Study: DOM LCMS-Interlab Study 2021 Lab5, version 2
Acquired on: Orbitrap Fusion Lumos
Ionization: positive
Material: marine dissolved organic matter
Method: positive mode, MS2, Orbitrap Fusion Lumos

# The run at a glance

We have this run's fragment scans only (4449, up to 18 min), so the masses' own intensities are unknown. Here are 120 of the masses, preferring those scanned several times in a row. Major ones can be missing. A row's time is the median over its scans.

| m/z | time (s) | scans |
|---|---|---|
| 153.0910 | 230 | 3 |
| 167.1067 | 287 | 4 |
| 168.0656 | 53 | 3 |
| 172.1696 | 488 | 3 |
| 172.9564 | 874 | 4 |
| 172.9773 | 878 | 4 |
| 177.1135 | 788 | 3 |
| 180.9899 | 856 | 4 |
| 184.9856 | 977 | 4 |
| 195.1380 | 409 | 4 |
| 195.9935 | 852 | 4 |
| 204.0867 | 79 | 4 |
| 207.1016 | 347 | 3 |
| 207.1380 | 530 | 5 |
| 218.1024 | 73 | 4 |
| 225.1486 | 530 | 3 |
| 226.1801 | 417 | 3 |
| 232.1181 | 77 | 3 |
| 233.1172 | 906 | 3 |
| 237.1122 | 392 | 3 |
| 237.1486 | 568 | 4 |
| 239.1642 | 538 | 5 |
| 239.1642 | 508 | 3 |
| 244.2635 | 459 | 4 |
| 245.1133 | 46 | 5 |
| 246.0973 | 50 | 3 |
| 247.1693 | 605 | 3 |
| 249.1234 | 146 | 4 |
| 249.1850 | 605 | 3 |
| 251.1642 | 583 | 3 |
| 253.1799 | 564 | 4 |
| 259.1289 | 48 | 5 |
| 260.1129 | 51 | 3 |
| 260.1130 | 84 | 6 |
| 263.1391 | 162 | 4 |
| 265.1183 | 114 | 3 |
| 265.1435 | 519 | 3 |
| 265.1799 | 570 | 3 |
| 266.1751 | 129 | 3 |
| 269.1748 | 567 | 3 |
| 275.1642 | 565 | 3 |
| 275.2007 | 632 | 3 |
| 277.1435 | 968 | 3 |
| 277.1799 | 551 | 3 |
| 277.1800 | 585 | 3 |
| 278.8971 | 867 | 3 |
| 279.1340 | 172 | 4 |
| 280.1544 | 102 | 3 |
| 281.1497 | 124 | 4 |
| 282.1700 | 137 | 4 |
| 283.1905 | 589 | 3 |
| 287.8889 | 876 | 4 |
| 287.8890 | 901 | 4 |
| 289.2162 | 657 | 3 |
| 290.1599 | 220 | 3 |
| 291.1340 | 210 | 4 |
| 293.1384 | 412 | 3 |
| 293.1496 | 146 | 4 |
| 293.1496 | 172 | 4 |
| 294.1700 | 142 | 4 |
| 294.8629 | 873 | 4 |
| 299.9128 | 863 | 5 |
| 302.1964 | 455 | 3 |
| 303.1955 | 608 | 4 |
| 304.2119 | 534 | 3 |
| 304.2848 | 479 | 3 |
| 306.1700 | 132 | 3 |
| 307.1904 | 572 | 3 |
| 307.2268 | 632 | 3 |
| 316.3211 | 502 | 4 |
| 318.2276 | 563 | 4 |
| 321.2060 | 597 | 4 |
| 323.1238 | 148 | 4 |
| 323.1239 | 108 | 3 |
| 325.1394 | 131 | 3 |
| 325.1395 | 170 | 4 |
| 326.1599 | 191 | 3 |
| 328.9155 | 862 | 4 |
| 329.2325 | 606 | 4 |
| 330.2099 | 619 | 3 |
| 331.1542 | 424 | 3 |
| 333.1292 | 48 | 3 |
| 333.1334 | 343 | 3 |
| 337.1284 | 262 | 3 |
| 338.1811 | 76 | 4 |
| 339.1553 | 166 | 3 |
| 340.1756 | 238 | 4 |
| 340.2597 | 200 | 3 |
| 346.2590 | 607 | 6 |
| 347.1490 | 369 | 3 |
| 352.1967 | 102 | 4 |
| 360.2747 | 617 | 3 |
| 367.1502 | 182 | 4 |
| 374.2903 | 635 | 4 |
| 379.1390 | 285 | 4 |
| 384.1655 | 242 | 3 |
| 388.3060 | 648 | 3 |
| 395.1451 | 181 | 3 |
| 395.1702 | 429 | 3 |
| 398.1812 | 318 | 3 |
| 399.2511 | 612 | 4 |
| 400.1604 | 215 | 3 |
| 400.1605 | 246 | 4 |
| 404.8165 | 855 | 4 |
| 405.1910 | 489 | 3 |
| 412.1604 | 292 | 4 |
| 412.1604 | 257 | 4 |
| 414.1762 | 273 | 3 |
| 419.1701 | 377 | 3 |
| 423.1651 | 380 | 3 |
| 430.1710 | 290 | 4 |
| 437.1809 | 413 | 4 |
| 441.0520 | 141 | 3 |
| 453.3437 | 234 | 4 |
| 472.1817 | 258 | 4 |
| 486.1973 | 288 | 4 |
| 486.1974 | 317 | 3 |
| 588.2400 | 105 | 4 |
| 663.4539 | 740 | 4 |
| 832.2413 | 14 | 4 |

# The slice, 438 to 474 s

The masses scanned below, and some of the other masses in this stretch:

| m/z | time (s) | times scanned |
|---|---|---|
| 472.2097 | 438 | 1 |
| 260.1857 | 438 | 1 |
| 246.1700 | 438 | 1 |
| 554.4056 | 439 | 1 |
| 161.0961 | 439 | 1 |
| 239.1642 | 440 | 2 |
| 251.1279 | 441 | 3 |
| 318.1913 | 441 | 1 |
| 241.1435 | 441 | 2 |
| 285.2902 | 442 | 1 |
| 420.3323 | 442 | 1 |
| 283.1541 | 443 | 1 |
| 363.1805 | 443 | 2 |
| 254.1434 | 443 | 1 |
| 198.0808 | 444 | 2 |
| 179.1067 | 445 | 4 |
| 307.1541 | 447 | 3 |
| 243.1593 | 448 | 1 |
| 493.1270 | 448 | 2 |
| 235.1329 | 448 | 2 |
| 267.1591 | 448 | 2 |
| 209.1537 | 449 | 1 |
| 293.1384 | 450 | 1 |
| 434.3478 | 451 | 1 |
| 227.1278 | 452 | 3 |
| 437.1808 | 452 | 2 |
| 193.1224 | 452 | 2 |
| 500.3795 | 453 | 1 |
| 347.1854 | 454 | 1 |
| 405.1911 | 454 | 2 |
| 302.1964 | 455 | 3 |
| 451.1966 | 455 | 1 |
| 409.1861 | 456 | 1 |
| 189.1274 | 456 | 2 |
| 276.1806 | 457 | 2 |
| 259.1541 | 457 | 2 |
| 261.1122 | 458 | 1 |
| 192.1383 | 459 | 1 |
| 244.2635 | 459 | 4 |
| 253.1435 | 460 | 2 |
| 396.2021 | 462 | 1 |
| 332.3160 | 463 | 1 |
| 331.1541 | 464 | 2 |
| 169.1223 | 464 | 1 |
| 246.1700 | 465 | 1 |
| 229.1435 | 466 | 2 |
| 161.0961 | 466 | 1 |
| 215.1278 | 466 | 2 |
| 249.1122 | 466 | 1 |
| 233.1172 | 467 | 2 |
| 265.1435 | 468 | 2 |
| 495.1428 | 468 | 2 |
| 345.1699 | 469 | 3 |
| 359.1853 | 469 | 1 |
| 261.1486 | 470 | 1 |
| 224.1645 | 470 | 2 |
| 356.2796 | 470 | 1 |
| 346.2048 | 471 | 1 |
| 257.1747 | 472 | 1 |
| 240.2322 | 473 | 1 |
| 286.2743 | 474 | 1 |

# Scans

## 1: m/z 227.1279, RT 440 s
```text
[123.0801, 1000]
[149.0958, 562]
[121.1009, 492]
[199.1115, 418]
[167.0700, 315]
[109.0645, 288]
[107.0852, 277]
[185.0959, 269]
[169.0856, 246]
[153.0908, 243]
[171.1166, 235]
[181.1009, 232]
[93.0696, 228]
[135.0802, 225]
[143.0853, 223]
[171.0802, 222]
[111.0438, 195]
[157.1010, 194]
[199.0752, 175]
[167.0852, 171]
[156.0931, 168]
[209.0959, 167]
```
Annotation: Ion C12H19O4+, likely [M+H]+ of C12H18O4; structure open. Confidence 0.90.
Fragment ions:
- 93.0696 C7H9+
- 107.0852 C8H11+
- 109.0645 C7H9O+
- 111.0438 C6H7O2+
- 121.1009 C9H13+
- 123.0801 C8H11O+
- 135.0802 C9H11O+
- 143.0853 C11H11+
- 149.0958 C10H13O+
- 153.0908 C9H13O2+
- 156.0931 C12H12+•
- 167.0700 C9H11O3+
- 169.0856 C9H13O3+

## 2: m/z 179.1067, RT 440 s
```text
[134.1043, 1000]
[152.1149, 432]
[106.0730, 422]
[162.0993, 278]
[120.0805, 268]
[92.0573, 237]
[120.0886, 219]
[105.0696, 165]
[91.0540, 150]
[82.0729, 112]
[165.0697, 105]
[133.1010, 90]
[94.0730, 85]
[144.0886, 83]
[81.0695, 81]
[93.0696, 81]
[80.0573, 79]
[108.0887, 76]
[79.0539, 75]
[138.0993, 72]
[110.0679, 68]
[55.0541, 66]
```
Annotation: Small ions: 133.1010 C10H13+, 120.0805 C8H10N+, 105.0696 C8H9+, 93.0696 C7H9+, 91.0540 C7H7+, 81.0695 C6H9+, 79.0539 C6H7+, 55.0541 C4H7+. Possible markers: 120.0805 (phenylalanine immonium), 91.0540 (benzyl or tropylium). Formula: undetermined. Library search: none.

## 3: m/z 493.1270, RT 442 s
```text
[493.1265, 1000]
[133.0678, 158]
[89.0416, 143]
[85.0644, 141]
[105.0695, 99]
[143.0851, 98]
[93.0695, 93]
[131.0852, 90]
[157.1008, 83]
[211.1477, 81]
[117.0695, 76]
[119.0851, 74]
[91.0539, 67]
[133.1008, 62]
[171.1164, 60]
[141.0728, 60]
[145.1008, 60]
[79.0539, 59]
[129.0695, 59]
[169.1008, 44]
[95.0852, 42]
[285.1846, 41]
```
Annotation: Small ions: 171.1164 C13H15+, 169.1008 C13H13+, 157.1008 C12H13+, 145.1008 C11H13+, 143.0851 C11H11+, 133.1008 C10H13+, 131.0852 C10H11+, 129.0695 C10H9+, 119.0851 C9H11+, 117.0695 C9H9+, 105.0695 C8H9+, 95.0852 C7H11+, 93.0695 C7H9+, 91.0539 C7H7+, 85.0644 C5H9O+, 79.0539 C6H7+. Possible markers: 91.0539 (benzyl or tropylium). Candidate ion formulas, none certain: C22H25N2O9S+, score 0.11. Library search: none.

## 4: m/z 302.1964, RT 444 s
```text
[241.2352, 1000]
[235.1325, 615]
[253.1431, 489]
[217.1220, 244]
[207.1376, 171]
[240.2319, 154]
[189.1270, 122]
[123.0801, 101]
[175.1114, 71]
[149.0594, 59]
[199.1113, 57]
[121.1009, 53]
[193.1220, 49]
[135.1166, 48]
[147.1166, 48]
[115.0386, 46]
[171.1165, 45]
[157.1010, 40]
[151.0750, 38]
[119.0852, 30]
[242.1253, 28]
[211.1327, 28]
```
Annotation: Ion C15H28NO5+, likely [M+NH4]+ of C15H24O5; structure open. Confidence 0.99.
Fragment ions:
- 115.0386 C5H7O3+
- 121.1009 C9H13+
- 123.0801 C8H11O+
- 135.1166 C10H15+
- 147.1166 C11H15+
- 149.0594 C9H9O2+
- 157.1010 C12H13+
- 171.1165 C13H15+
- 175.1114 C12H15O+
- 189.1270 C13H17O+
- 193.1220 C12H17O2+
- 199.1113 C14H15O+
- 207.1376 C13H19O2+
- 217.1220 C14H17O2+
- 235.1325 C14H19O3+
- 253.1431 C14H21O4+

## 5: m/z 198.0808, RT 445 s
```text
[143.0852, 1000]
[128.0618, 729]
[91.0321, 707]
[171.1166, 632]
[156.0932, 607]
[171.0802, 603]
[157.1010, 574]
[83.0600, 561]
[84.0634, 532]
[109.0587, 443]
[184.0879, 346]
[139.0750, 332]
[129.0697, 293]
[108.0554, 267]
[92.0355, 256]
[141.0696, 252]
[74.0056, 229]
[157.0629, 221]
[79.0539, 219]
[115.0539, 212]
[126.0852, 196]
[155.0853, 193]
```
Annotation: Best ion formula, uncertain: C7H12N5S+. Much of the strong signal is not assigned to this ion.

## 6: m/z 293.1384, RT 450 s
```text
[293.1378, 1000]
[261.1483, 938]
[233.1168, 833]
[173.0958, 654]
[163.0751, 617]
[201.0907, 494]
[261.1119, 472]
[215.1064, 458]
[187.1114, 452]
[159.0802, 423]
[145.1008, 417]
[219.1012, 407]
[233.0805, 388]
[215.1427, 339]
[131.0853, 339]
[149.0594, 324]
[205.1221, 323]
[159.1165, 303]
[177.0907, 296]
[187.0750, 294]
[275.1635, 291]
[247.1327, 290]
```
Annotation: Ion formula C16H21O5+; adduct and structure open. Confidence 1.00.
Fragment ions:
- 131.0853 C10H11+
- 145.1008 C11H13+
- 149.0594 C9H9O2+
- 159.0802 C11H11O+
- 159.1165 C12H15+
- 163.0751 C10H11O2+
- 173.0958 C12H13O+
- 177.0907 C11H13O2+
- 187.0750 C12H11O2+
- 187.1114 C13H15O+
- 201.0907 C13H13O2+
- 205.1221 C13H17O2+
- 215.1064 C14H15O2+
- 215.1427 C15H19O+
- 219.1012 C13H15O3+
- 233.0805 C13H13O4+
- 233.1168 C14H17O3+
- 247.1327 C15H19O3+
- 261.1119 C15H17O4+
- 293.1378 C16H21O5+ (precursor)

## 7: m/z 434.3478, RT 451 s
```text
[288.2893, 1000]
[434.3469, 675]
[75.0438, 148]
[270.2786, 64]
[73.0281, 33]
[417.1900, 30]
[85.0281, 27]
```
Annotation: Ion formula C23H48NO6+; adduct and structure open. Confidence 0.96.
Fragment ions:
- 75.0438 C3H7O2+
- 270.2786 C17H36NO+
- 288.2893 C17H38NO2+
- 434.3469 C23H48NO6+ (precursor)

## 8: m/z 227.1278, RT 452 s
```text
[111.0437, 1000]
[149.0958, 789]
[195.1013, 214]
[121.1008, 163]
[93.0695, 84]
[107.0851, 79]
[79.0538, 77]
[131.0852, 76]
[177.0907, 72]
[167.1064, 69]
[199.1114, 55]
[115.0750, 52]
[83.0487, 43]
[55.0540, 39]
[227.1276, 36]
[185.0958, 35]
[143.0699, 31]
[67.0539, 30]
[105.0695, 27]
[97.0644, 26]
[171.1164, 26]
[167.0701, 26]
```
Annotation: Ion C12H19O4+, likely [M+H]+ of C12H18O4; structure open. Confidence 0.90.
Fragment ions:
- 79.0538 C6H7+
- 83.0487 C5H7O+
- 93.0695 C7H9+
- 107.0851 C8H11+
- 111.0437 C6H7O2+
- 115.0750 C6H11O2+
- 121.1008 C9H13+
- 131.0852 C10H11+
- 149.0958 C10H13O+
- 167.1064 C10H15O2+
- 177.0907 C11H13O2+
- 195.1013 C11H15O3+
- 227.1276 C12H19O4+ (precursor)

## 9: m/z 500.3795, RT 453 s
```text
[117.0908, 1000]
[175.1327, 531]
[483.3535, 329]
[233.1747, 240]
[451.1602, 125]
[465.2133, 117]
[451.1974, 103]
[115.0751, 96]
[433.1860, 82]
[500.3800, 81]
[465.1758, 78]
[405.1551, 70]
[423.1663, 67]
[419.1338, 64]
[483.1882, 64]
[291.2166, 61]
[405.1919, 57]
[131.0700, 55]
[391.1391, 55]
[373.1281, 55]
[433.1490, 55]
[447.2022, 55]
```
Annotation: Tentatively PPG (8), CC(O)COC(C)COC(C)COC(C)COC(C)COC(C)COC(C)COC(C)CO or a related isomer (C24H50O9, [M+NH4]+). A better scan would help confirm this. Confidence 0.69.
Structure candidates for C24H50O9 [M+NH4]+, most likely first:
- PPG (8), CC(O)COC(C)COC(C)COC(C)COC(C)COC(C)COC(C)COC(C)CO (0.27)
- something else (0.73)
Fragment ions:
- 115.0751 C6H11O2+
- 117.0908 C6H13O2+
- 131.0700 C6H11O3+
- 175.1327 C9H19O3+
- 233.1747 C12H25O4+
- 500.3800 C24H54NO9+ (precursor)

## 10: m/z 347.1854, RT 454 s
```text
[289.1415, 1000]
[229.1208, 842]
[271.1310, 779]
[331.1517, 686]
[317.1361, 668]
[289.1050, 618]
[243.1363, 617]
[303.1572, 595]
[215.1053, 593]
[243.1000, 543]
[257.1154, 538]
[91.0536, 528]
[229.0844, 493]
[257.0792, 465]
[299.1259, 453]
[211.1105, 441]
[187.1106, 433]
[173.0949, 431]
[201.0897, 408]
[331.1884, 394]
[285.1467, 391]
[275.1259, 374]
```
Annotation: Ion formula C20H27O5+; adduct and structure open.

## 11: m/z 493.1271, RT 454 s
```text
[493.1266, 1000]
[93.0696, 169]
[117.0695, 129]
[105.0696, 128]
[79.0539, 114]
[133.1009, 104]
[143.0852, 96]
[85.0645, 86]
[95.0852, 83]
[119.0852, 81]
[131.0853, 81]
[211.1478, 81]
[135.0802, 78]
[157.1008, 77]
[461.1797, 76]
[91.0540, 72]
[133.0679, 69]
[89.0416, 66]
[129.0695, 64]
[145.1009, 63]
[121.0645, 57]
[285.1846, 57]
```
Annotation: Small ions: 157.1008 C12H13+, 145.1009 C11H13+, 143.0852 C11H11+, 135.0802 C9H11O+, 133.1009 C10H13+, 131.0853 C10H11+, 129.0695 C10H9+, 121.0645 C8H9O+, 119.0852 C9H11+, 117.0695 C9H9+, 105.0696 C8H9+, 95.0852 C7H11+, 93.0696 C7H9+, 91.0540 C7H7+, 85.0645 C5H9O+, 79.0539 C6H7+. Possible markers: 91.0540 (benzyl or tropylium). Candidate ion formulas, none certain: C22H25N2O9S+, score 0.22. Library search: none.

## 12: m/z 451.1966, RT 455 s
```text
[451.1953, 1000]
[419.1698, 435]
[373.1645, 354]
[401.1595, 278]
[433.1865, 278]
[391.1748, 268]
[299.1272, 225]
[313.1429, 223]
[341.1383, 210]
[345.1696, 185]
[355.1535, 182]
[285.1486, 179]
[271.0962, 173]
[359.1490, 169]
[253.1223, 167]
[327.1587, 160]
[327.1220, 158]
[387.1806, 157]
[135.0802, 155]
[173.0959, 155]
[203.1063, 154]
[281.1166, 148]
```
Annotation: Ion formula C23H31O9+; adduct and structure open. Confidence 0.99.
Fragment ions:
- 135.0802 C9H11O+
- 173.0959 C12H13O+
- 203.1063 C13H15O2+
- 253.1223 C17H17O2+
- 271.0962 C16H15O4+
- 285.1486 C18H21O3+
- 299.1272 C18H19O4+
- 313.1429 C19H21O4+
- 327.1587 C20H23O4+
- 341.1383 C20H21O5+
- 345.1696 C20H25O5+
- 355.1535 C21H23O5+
- 359.1490 C20H23O6+
- 373.1645 C21H25O6+
- 391.1748 C21H27O7+
- 401.1595 C22H25O7+
- 419.1698 C22H27O8+
- 451.1953 C23H31O9+ (precursor)

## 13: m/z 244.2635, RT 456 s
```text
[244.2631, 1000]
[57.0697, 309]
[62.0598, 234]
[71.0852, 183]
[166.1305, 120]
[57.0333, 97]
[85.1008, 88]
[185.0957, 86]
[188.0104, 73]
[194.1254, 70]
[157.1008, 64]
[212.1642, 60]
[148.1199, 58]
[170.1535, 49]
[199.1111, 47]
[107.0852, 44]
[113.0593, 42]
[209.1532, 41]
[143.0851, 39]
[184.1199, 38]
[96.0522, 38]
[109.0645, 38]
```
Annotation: Best ion formula, uncertain: C15H34NO+. A better scan would help confirm this.

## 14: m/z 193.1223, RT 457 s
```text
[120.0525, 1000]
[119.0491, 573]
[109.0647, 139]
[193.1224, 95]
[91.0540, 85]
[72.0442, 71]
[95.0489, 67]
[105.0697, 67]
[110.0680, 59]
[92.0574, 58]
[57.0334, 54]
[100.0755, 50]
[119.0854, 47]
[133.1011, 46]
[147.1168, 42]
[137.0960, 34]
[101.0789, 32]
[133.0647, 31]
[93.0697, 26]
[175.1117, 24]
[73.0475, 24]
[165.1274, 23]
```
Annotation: Ion formula C12H17O2+; adduct and structure open.

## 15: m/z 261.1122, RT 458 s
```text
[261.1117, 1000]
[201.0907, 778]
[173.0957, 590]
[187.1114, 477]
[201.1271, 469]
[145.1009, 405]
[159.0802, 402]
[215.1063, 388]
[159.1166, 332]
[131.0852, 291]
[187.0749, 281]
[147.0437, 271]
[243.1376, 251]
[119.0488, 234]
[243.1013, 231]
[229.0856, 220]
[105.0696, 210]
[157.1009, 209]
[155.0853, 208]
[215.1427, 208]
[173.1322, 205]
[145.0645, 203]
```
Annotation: Ion formula C15H17O4+; adduct and structure open. Confidence 1.00.
Fragment ions:
- 105.0696 C8H9+
- 119.0488 C8H7O+
- 131.0852 C10H11+
- 145.0645 C10H9O+
- 145.1009 C11H13+
- 147.0437 C9H7O2+
- 155.0853 C12H11+
- 157.1009 C12H13+
- 159.0802 C11H11O+
- 159.1166 C12H15+
- 173.0957 C12H13O+
- 173.1322 C13H17+
- 187.0749 C12H11O2+
- 187.1114 C13H15O+
- 201.0907 C13H13O2+
- 215.1063 C14H15O2+
- 229.0856 C14H13O3+
- 243.1013 C15H15O3+
- 261.1117 C15H17O4+ (precursor)

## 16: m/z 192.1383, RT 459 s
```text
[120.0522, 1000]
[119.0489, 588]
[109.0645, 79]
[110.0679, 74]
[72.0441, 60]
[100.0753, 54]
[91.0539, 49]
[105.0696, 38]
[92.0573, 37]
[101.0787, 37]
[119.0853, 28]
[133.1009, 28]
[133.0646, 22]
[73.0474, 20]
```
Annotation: Ion formula C12H18NO+; adduct and structure open. Much of the strong signal is not assigned to this ion.

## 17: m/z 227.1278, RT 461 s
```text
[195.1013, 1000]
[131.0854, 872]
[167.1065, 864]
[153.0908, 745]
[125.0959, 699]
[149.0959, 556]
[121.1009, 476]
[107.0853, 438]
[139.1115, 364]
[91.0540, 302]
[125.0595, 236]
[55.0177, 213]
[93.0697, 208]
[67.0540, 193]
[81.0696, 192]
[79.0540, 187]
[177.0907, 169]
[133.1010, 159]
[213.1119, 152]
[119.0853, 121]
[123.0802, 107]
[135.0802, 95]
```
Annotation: Level 3: related to the [M+H]+ ion of Methyl jasmonate, CCC=CCC1C(=O)CCC1CC(=O)OC, with +O -CH2 (+1.9793 Da). Ion C12H19O4+, neutral C12H18O4. The link is tentative.
Fragment ions:
- 67.0540 C5H7+
- 79.0540 C6H7+
- 81.0696 C6H9+
- 91.0540 C7H7+
- 93.0697 C7H9+
- 107.0853 C8H11+
- 119.0853 C9H11+
- 121.1009 C9H13+
- 123.0802 C8H11O+
- 125.0595 C7H9O2+
- 125.0959 C8H13O+
- 131.0854 C10H11+
- 133.1010 C10H13+
- 135.0802 C9H11O+
- 149.0959 C10H13O+
- 153.0908 C9H13O2+
- 167.1065 C10H15O2+
- 177.0907 C11H13O2+
- 195.1013 C11H15O3+

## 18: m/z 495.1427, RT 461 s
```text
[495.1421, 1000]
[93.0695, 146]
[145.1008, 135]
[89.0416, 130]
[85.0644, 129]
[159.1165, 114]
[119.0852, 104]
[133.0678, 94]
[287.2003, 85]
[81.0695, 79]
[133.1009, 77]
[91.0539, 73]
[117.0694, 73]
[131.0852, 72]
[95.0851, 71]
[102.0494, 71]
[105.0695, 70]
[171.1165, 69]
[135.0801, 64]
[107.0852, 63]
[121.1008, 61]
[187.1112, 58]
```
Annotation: Small ions: 171.1165 C13H15+, 159.1165 C12H15+, 145.1008 C11H13+, 135.0801 C9H11O+, 133.1009 C10H13+, 131.0852 C10H11+, 121.1008 C9H13+, 119.0852 C9H11+, 117.0694 C9H9+, 107.0852 C8H11+, 105.0695 C8H9+, 95.0851 C7H11+, 93.0695 C7H9+, 91.0539 C7H7+, 85.0644 C5H9O+, 81.0695 C6H9+. Possible markers: 91.0539 (benzyl or tropylium). Candidate ion formulas, none certain: C22H27N2O9S+, score 0.16. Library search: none.

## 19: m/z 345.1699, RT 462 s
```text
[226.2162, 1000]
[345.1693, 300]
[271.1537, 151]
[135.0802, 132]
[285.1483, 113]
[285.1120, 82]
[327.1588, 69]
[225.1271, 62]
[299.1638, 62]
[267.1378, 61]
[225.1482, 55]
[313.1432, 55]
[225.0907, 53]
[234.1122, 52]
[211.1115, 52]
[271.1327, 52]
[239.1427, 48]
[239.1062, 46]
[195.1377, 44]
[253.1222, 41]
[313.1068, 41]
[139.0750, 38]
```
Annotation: Ion formula C20H25O5+; adduct and structure open. Much of the strong signal is not assigned to this ion.

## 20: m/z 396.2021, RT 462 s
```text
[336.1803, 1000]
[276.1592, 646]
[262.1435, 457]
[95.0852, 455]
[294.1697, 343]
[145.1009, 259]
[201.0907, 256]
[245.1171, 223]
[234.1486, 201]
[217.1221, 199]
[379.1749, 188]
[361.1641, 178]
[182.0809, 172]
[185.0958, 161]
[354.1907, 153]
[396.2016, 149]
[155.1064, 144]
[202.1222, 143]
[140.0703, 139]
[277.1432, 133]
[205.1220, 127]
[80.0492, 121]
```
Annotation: Ion formula C20H30NO7+; adduct and structure open. Confidence 1.00.
Fragment ions:
- 80.0492 C5H6N+
- 95.0852 C7H11+
- 140.0703 C7H10NO2+
- 145.1009 C11H13+
- 155.1064 C9H15O2+
- 182.0809 C9H12NO3+
- 185.0958 C13H13O+
- 201.0907 C13H13O2+
- 202.1222 C13H16NO+
- 205.1220 C13H17O2+
- 217.1221 C14H17O2+
- 234.1486 C14H20NO2+
- 245.1171 C15H17O3+
- 262.1435 C15H20NO3+
- 276.1592 C16H22NO3+
- 277.1432 C16H21O4+
- 294.1697 C16H24NO4+
- 336.1803 C18H26NO5+
- 354.1907 C18H28NO6+
- 361.1641 C20H25O6+
- 379.1749 C20H27O7+
- 396.2016 C20H30NO7+ (precursor)

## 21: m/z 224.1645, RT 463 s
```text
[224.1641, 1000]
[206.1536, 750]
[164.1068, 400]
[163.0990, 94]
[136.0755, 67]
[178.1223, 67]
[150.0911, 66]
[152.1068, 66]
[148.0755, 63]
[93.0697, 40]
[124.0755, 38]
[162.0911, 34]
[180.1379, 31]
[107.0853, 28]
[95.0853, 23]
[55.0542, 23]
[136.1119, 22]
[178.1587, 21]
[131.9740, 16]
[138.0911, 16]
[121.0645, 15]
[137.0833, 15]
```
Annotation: Ion C13H22NO2+, likely [M+H]+ of C13H21NO2; structure open. Confidence 0.84.
Fragment ions:
- 93.0697 C7H9+
- 124.0755 C7H10NO+
- 136.0755 C8H10NO+
- 150.0911 C9H12NO+
- 152.1068 C9H14NO+
- 162.0911 C10H12NO+
- 163.0990 C10H13NO+•
- 164.1068 C10H14NO+
- 178.1223 C11H16NO+
- 180.1379 C11H18NO+
- 206.1536 C13H20NO+
- 224.1641 C13H22NO2+ (precursor)

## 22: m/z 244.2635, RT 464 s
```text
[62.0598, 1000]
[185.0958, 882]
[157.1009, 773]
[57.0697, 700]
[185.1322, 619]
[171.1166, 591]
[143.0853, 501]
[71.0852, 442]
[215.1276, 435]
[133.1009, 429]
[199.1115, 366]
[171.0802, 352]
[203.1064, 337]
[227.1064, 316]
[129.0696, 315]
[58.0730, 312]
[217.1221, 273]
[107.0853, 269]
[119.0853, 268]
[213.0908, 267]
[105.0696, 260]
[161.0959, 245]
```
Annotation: Ion C15H34NO+, likely [M+H]+ of C15H33NO; structure open. Much of the strong signal is not assigned to this ion.

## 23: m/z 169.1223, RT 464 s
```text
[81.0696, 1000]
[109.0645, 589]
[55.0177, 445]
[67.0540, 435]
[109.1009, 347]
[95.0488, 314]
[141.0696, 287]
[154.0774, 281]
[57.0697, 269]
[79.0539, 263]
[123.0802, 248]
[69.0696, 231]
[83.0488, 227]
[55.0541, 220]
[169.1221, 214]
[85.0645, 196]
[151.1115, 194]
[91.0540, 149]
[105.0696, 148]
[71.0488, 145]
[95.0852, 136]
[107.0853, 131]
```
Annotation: Ion formula C10H17O2+; adduct and structure open. Confidence 1.00.
Fragment ions:
- 55.0177 C3H3O+
- 55.0541 C4H7+
- 57.0697 C4H9+
- 67.0540 C5H7+
- 69.0696 C5H9+
- 71.0488 C4H7O+
- 79.0539 C6H7+
- 81.0696 C6H9+
- 83.0488 C5H7O+
- 85.0645 C5H9O+
- 91.0540 C7H7+
- 95.0488 C6H7O+
- 95.0852 C7H11+
- 105.0696 C8H9+
- 107.0853 C8H11+
- 109.0645 C7H9O+
- 109.1009 C8H13+
- 123.0802 C8H11O+
- 151.1115 C10H15O+
- 169.1221 C10H17O2+ (precursor)

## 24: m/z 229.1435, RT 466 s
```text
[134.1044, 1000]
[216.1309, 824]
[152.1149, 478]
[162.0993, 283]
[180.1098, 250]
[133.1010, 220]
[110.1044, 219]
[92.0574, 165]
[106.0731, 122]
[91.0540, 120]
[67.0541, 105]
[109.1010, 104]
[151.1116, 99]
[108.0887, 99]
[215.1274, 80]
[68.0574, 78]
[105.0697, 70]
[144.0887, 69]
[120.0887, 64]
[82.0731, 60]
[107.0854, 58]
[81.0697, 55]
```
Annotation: Ion C12H21O4+, likely [M+H]+ of C12H20O4; structure open. Much of the strong signal is not assigned to this ion.

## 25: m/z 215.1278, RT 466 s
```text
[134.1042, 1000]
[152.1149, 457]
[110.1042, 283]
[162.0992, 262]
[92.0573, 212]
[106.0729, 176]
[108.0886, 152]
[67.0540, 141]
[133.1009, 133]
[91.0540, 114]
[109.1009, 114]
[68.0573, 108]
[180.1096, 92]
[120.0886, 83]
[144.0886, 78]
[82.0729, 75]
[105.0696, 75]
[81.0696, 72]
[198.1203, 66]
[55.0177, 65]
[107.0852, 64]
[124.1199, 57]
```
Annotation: Ion C11H19O4+, likely [M+H]+ of C11H18O4; structure open. Much of the strong signal is not assigned to this ion.

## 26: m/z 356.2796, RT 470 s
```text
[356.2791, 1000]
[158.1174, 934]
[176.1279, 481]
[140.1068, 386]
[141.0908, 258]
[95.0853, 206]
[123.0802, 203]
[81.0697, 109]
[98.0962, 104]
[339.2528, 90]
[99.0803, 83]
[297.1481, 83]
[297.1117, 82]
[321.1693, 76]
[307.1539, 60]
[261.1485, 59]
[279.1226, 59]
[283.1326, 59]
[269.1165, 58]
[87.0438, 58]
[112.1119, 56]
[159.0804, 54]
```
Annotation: Ion formula C20H38NO4+; adduct and structure open. Confidence 1.00.
Fragment ions:
- 81.0697 C6H9+
- 87.0438 C4H7O2+
- 95.0853 C7H11+
- 98.0962 C6H12N+
- 99.0803 C6H11O+
- 112.1119 C7H14N+
- 123.0802 C8H11O+
- 140.1068 C8H14NO+
- 141.0908 C8H13O2+
- 158.1174 C8H16NO2+
- 159.0804 C11H11O+
- 176.1279 C8H18NO3+
- 339.2528 C20H35O4+
- 356.2791 C20H38NO4+ (precursor)

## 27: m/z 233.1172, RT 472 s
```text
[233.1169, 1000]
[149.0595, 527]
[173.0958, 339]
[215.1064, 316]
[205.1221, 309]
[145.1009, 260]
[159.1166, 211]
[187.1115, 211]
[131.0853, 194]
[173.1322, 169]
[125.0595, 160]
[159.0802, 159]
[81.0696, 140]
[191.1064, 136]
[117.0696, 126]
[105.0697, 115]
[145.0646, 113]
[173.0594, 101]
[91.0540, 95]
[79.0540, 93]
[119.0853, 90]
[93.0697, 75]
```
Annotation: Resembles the [M+H-H2O]+ spectrum of parthenolide (C=C1C(=O)OC2C1CCC(C)=CCCC1(C)OC21, m/z 231.1380); the precursor differs by +O -CH2. Ion formula C14H17O3+. The link is tentative.
Fragment ions:
- 79.0540 C6H7+
- 81.0696 C6H9+
- 91.0540 C7H7+
- 93.0697 C7H9+
- 105.0697 C8H9+
- 117.0696 C9H9+
- 119.0853 C9H11+
- 131.0853 C10H11+
- 145.0646 C10H9O+
- 145.1009 C11H13+
- 149.0595 C9H9O2+
- 159.0802 C11H11O+
- 159.1166 C12H15+
- 173.0594 C11H9O2+
- 173.0958 C12H13O+
- 187.1115 C13H15O+
- 191.1064 C12H15O2+
- 205.1221 C13H17O2+
- 215.1064 C14H15O2+
- 233.1169 C14H17O3+ (precursor)

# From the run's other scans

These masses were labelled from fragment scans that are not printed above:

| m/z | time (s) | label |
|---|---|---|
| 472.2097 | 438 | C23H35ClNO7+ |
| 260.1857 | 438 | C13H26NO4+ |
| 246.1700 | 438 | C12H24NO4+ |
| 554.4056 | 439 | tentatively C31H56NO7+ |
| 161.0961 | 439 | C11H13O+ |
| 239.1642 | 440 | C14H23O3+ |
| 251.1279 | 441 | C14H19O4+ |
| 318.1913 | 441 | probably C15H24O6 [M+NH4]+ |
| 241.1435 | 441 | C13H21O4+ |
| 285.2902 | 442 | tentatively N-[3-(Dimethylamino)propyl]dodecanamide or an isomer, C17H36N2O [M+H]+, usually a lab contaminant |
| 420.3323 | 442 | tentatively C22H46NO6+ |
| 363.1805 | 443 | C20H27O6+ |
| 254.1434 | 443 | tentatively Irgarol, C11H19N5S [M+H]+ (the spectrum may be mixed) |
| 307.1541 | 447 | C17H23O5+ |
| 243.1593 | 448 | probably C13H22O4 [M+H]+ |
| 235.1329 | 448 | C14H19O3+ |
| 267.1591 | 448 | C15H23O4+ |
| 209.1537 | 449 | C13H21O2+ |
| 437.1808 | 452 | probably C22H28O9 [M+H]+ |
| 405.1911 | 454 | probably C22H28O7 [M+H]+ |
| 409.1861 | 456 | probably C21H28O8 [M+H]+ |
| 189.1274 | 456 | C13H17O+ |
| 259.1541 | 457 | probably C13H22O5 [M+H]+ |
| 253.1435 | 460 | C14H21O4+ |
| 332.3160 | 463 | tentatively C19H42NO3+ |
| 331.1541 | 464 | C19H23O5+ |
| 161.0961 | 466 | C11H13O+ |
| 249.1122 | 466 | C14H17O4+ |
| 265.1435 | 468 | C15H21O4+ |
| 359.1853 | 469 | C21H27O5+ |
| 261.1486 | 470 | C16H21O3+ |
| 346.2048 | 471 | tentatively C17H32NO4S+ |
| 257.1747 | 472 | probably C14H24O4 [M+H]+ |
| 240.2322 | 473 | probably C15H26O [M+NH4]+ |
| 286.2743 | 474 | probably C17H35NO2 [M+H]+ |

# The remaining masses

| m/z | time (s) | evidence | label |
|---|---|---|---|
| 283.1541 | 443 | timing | probably [M+H-H2O]+ of the molecule that gives 318.1913 (C15H24O6) |
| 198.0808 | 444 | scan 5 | tentatively C7H12N5S+ (the spectrum may be mixed) |
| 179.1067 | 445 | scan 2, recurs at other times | unassigned (perhaps background, or a peak's tail) |
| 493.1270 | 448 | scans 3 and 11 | unassigned |
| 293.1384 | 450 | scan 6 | C16H21O5+ |
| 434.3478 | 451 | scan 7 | C23H48NO6+ |
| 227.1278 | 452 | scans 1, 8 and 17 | probably C12H18O4 [M+H]+ |
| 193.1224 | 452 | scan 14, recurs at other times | probably C12H17O2+ (perhaps background, or a peak's tail) |
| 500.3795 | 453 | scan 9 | tentatively PPG (8) or an isomer, C24H50O9 [M+NH4]+, usually a lab contaminant |
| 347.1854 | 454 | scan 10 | probably C20H27O5+ |
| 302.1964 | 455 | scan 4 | probably C15H24O5 [M+NH4]+ |
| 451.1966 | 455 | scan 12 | C23H31O9+ |
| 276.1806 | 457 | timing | probably [M+NH4]+ of the molecule that gives 259.1541 (C13H22O5) |
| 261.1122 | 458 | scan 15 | C15H17O4+ |
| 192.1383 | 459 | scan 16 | probably C12H18NO+ (the spectrum may be mixed) |
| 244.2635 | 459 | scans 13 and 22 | probably C15H33NO [M+H]+ (the spectrum may be mixed) |
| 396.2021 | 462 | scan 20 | C20H30NO7+ |
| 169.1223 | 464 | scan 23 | C10H17O2+ |
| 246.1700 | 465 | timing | probably [M+NH4]+ of the molecule that gives 229.1435 (C12H20O4) |
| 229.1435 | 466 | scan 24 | probably C12H20O4 [M+H]+ (the spectrum may be mixed) |
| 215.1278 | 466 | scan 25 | probably C11H18O4 [M+H]+ (the spectrum may be mixed) |
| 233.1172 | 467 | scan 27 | C14H17O3+ |
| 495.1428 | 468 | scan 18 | unassigned |
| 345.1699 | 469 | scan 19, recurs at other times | probably C20H25O5+ (the spectrum may be mixed) (perhaps background, or a peak's tail) |
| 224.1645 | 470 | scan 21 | probably C13H21NO2 [M+H]+ |
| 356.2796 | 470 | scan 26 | C20H38NO4+ |

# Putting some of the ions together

- At 441 s, 2 masses probably come from one molecule, C15H24O6: 318.1913 [M+NH4]+ and 283.1541 [M+H-H2O]+.
- At 457 s, 2 masses probably come from one molecule, C13H22O5: 259.1541 [M+H]+ and 276.1806 [M+NH4]+.
- At 466 s, 2 masses probably come from one molecule, C12H20O4: 229.1435 [M+H]+ and 246.1700 [M+NH4]+.